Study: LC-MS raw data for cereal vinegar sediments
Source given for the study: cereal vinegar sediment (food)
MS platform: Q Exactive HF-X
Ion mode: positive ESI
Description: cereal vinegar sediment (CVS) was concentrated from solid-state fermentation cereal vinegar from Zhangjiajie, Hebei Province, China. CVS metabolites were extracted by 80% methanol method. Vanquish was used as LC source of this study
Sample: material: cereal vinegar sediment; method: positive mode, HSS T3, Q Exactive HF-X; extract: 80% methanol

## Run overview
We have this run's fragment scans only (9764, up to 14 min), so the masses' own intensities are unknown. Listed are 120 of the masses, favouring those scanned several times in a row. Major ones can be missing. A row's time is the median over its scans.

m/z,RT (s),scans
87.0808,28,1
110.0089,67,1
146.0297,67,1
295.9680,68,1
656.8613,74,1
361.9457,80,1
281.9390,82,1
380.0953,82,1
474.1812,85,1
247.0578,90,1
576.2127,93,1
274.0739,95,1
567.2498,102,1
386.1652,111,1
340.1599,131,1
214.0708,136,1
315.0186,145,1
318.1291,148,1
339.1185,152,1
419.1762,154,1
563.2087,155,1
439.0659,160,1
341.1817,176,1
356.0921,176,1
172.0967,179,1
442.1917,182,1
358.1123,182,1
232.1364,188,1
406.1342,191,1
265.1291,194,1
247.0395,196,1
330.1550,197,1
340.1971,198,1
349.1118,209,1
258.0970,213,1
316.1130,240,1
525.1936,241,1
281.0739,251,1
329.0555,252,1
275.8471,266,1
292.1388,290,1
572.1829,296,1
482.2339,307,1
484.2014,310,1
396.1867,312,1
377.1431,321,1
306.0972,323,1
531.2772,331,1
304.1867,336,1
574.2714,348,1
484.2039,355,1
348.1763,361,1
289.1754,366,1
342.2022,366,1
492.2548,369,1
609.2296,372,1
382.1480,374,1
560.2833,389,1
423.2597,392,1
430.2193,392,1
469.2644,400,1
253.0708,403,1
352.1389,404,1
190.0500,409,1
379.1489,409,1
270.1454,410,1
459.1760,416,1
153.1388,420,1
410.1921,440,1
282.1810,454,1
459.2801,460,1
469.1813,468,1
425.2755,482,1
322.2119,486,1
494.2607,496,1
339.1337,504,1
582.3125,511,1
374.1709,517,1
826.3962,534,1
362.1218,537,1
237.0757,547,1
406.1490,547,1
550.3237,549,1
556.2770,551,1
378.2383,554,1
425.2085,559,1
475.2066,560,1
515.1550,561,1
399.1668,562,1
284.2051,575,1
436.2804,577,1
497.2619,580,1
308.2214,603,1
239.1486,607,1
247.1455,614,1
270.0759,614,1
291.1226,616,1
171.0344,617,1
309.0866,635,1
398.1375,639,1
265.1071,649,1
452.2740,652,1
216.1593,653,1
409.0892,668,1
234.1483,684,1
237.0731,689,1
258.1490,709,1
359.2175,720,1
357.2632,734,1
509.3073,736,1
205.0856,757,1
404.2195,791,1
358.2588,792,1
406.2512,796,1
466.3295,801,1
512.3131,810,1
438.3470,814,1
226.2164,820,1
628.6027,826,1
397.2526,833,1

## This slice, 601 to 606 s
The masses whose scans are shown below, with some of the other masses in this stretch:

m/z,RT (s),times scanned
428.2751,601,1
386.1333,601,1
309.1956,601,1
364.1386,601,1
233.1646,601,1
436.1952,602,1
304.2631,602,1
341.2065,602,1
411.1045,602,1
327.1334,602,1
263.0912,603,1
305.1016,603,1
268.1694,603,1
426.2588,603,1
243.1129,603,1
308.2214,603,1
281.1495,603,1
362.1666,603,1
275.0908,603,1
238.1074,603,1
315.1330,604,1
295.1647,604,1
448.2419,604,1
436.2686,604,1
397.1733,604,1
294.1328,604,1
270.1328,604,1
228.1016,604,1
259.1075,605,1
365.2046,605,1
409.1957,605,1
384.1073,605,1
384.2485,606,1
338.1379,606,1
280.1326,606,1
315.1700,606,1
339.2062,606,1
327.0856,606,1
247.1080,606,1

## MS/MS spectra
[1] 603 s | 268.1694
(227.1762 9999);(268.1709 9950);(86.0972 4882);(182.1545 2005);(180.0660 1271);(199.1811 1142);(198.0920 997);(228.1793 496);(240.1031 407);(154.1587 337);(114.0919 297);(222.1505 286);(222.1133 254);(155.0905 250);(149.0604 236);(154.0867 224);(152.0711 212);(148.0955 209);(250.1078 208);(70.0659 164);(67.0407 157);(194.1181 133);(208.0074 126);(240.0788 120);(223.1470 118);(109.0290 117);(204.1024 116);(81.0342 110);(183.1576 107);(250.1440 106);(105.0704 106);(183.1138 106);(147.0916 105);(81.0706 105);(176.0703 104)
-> Ion formula probably C18H22NO+.

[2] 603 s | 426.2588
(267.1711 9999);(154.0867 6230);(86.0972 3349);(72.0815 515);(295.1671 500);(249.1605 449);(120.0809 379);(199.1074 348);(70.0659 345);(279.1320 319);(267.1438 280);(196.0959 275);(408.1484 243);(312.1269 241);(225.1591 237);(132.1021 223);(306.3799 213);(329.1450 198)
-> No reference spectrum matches. Formula candidates: C21H36N3O6+, score 0.12. Fragments with one fitting formula: 154.0867 C8H12NO2+, 86.0972 C5H12N+, 72.0815 C4H10N+.

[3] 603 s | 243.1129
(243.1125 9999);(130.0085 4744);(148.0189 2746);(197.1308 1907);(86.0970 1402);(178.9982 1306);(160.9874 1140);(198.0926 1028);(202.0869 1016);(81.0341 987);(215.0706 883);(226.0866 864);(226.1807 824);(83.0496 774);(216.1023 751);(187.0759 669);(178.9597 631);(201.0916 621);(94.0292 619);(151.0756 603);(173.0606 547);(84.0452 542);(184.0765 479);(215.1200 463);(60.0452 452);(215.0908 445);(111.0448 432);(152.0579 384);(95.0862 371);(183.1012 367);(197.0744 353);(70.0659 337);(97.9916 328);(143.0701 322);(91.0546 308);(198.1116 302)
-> The ion is C14H15N2O2+. A better scan would help confirm this.

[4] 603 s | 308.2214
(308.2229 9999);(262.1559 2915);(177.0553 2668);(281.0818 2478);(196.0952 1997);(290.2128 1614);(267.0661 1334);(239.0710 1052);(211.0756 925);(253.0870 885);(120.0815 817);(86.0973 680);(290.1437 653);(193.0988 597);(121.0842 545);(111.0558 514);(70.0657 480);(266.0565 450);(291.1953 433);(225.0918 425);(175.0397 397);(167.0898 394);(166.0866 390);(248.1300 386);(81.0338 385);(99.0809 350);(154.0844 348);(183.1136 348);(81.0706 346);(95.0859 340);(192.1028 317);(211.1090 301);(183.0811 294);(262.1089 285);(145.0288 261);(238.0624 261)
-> Ion formula probably C18H30NO3+. Another ion of the same compound would help confirm this.

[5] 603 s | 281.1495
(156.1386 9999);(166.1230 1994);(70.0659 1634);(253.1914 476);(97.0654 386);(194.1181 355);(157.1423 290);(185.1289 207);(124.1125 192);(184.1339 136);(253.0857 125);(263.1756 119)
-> Ion formula probably C14H21N2O4+.
Peaks: m/z 166.1230 C10H16NO+; m/z 156.1386 C9H18NO+; m/z 70.0659 C4H8N+

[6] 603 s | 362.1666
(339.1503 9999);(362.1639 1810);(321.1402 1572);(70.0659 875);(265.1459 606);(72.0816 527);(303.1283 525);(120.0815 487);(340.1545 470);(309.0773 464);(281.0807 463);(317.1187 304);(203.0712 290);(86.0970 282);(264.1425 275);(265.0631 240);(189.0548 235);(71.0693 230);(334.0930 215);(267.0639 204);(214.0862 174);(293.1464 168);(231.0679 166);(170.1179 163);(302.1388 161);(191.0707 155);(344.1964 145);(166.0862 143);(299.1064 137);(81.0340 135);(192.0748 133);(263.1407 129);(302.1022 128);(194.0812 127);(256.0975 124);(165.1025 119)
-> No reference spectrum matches. No confident formula. Fragments with one fitting formula: 72.0816 C4H10N+, 70.0659 C4H8N+.

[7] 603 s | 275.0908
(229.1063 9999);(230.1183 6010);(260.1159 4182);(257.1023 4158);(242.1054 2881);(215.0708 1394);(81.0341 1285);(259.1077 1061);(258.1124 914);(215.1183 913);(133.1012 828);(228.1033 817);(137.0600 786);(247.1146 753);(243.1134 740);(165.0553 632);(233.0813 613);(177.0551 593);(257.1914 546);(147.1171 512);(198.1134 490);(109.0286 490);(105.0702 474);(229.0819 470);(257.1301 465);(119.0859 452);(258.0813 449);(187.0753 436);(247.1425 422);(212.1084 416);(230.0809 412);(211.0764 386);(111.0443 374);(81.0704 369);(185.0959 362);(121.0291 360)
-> Ion formula probably C15H15O5+. A better scan would help confirm this.

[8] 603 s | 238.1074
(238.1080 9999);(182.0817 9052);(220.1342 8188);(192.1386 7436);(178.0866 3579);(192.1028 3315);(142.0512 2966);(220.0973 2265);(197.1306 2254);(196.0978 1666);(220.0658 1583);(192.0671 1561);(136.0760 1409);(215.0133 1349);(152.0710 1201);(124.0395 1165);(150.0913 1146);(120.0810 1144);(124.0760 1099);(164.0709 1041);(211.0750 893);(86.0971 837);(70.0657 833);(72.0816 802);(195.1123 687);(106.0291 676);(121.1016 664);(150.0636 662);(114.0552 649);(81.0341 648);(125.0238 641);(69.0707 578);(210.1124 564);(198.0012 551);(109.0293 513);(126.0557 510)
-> Ion formula probably C12H16NO4+.
Peaks: m/z 238.1080 C12H16NO4+ (precursor); m/z 220.0973 C12H14NO3+; m/z 196.0978 C10H14NO3+; m/z 192.1028 C11H14NO2+; m/z 192.0671 C10H10NO3+; m/z 182.0817 C9H12NO3+; m/z 178.0866 C10H12NO2+; m/z 164.0709 C9H10NO2+; m/z 152.0710 C8H10NO2+; m/z 150.0913 C9H12NO+; m/z 142.0512 C6H8NO3+; m/z 136.0760 C8H10NO+; m/z 126.0557 C6H8NO2+; m/z 125.0238 C6H5O3+; m/z 124.0760 C7H10NO+; m/z 124.0395 C6H6NO2+; m/z 121.1016 C9H13+; m/z 120.0810 C8H10N+; m/z 114.0552 C5H8NO2+; m/z 109.0293 C6H5O2+; m/z 106.0291 C6H4NO+; m/z 86.0971 C5H12N+; m/z 81.0341 C5H5O+; m/z 72.0816 C4H10N+; m/z 70.0657 C4H8N+; m/z 69.0707 C5H9+

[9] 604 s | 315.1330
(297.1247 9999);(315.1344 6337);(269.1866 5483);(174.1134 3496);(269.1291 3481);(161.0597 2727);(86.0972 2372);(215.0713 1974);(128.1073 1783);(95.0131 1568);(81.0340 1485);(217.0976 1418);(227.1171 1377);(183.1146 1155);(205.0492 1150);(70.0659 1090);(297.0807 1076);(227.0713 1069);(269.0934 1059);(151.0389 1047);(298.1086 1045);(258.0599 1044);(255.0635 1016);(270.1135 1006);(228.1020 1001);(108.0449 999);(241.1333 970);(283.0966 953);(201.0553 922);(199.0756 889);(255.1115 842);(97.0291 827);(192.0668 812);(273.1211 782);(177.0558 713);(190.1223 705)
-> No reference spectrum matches. No confident formula. Mass differences fit NH3 to 298.1086, H2O to 297.1247, CH2O2 to 269.1291, C2H6O to 269.0934. Fragments with one fitting formula: 174.1134 C8H16NO3+, 128.1073 C7H14NO+, 108.0449 C6H6NO+, 97.0291 C5H5O2+, 95.0131 C5H3O2+, 86.0972 C5H12N+, 81.0340 C5H5O+, 70.0659 C4H8N+.

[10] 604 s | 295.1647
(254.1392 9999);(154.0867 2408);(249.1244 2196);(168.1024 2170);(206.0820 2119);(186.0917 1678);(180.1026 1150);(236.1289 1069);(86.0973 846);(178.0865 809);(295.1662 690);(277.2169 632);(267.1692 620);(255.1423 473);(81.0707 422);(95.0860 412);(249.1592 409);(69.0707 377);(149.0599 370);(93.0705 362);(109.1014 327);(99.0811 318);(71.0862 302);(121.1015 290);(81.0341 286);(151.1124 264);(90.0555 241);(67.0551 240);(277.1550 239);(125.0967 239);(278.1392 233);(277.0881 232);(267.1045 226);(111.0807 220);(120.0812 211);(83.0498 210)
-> Ion formula probably C15H23N2O4+.
Peaks: m/z 295.1662 C15H23N2O4+ (precursor); m/z 254.1392 C13H20NO4+; m/z 249.1244 C13H17N2O3+; m/z 236.1289 C13H18NO3+; m/z 206.0820 C11H12NO3+; m/z 186.0917 C12H12NO+; m/z 180.1026 C10H14NO2+; m/z 178.0865 C10H12NO2+; m/z 168.1024 C9H14NO2+; m/z 154.0867 C8H12NO2+; m/z 95.0860 C7H11+; m/z 86.0973 C5H12N+; m/z 81.0707 C6H9+

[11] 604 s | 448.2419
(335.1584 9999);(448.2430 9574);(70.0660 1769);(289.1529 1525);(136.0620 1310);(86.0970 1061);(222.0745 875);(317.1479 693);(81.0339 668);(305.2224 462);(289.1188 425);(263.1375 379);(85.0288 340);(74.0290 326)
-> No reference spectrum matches. No confident formula. Fragments with one fitting formula: 136.0620 C5H6N5+, 86.0970 C5H12N+, 81.0339 C5H5O+, 70.0660 C4H8N+.

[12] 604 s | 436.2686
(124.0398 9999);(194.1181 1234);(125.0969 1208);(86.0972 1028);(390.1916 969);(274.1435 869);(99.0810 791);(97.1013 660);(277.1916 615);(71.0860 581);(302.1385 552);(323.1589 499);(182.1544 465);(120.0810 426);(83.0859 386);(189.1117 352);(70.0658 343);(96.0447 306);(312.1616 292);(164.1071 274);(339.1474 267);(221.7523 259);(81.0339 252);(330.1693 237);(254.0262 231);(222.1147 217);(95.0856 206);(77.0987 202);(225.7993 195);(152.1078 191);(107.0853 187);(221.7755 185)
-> Ion formula probably C24H38NO6+. This spectrum alone may not be enough to confirm it.
Peaks: m/z 194.1181 C11H16NO2+; m/z 182.1544 C11H20NO+; m/z 125.0969 C8H13O+; m/z 99.0810 C6H11O+; m/z 97.1013 C7H13+; m/z 71.0860 C5H11+

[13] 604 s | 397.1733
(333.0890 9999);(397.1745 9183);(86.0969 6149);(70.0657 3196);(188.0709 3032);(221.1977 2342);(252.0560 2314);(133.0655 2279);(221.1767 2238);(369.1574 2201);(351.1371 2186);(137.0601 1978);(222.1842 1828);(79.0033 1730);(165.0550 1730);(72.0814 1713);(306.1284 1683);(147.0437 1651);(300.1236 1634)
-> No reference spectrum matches. No confident formula. Fragments with one fitting formula: 86.0969 C5H12N+, 72.0814 C4H10N+, 70.0657 C4H8N+.

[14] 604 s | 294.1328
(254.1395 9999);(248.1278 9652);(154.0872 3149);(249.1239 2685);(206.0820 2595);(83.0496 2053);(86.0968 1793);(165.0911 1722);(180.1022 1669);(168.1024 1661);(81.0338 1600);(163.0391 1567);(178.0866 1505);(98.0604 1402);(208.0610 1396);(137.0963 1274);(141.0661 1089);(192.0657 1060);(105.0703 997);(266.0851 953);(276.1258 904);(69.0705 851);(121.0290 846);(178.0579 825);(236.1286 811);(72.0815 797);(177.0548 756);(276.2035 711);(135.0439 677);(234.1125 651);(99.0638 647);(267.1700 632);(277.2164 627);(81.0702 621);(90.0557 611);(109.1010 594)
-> Likely formula C15H19NO5 ([M+H]+, ion C15H20NO5+). Likely class: Carboxylic acids and derivatives.
Peaks: m/z 236.1286 C13H18NO3+; m/z 208.0610 C10H10NO4+; m/z 206.0820 C11H12NO3+; m/z 192.0657 C10H10NO3+; m/z 180.1022 C10H14NO2+; m/z 178.0866 C10H12NO2+; m/z 177.0548 C10H9O3+; m/z 168.1024 C9H14NO2+; m/z 165.0911 C10H13O2+; m/z 163.0391 C9H7O3+; m/z 154.0872 C8H12NO2+; m/z 137.0963 C9H13O+; m/z 135.0439 C8H7O2+; m/z 121.0290 C7H5O2+; m/z 109.1010 C8H13+; m/z 105.0703 C8H9+; m/z 98.0604 C5H8NO+; m/z 90.0557 C3H8NO2+; m/z 86.0968 C5H12N+; m/z 83.0496 C5H7O+; m/z 81.0702 C6H9+; m/z 81.0338 C5H5O+; m/z 72.0815 C4H10N+; m/z 69.0705 C5H9+

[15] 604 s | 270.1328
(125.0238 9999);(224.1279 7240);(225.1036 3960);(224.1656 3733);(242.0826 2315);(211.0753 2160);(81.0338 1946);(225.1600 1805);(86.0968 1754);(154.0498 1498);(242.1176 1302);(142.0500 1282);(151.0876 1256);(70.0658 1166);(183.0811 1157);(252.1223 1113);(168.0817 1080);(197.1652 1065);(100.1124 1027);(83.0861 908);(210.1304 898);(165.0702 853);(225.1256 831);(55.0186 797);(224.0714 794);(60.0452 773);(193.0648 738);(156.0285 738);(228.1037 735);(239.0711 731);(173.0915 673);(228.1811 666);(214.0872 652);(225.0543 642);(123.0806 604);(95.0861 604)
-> Likely formula C13H19NO5 ([M+H]+, ion C13H20NO5+).

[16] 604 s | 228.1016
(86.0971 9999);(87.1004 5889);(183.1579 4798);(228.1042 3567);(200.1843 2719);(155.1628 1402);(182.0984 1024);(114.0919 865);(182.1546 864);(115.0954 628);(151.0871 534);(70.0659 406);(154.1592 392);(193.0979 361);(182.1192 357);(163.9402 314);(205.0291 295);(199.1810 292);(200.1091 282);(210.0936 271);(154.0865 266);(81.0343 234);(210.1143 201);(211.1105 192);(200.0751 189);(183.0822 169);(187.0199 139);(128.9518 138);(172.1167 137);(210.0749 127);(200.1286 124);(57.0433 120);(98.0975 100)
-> Ion formula probably C14H14NO2+. A better scan would help confirm this.

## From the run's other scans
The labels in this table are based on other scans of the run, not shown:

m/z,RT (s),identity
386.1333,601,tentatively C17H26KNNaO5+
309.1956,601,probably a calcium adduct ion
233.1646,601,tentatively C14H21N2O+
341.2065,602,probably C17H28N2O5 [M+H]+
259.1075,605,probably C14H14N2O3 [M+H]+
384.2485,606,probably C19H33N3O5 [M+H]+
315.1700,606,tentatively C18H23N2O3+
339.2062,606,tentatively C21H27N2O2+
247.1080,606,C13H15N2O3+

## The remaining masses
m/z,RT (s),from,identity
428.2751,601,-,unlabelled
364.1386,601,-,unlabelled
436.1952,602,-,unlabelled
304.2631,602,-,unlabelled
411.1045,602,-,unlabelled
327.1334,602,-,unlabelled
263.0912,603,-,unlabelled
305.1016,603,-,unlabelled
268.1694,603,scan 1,tentatively C18H22NO+
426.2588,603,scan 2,unlabelled
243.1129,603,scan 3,probably C14H15N2O2+
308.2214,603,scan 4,tentatively C18H30NO3+
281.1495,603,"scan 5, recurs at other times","tentatively C14H21N2O4+ (perhaps background, or a peak's tail)"
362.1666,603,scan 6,unlabelled
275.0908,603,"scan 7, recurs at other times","tentatively C15H15O5+ (perhaps background, or a peak's tail)"
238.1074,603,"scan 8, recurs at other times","tentatively C12H16NO4+ (perhaps background, or a peak's tail)"
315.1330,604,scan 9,unlabelled
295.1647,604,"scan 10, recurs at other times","tentatively C15H23N2O4+ (perhaps background, or a peak's tail)"
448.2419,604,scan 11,unlabelled
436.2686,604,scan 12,tentatively C24H38NO6+
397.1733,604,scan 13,unlabelled
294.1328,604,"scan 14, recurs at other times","probably C15H19NO5 [M+H]+ (perhaps background, or a peak's tail)"
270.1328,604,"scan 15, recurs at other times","probably C13H19NO5 [M+H]+ (perhaps background, or a peak's tail)"
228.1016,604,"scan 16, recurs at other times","tentatively C14H14NO2+ (perhaps background, or a peak's tail)"
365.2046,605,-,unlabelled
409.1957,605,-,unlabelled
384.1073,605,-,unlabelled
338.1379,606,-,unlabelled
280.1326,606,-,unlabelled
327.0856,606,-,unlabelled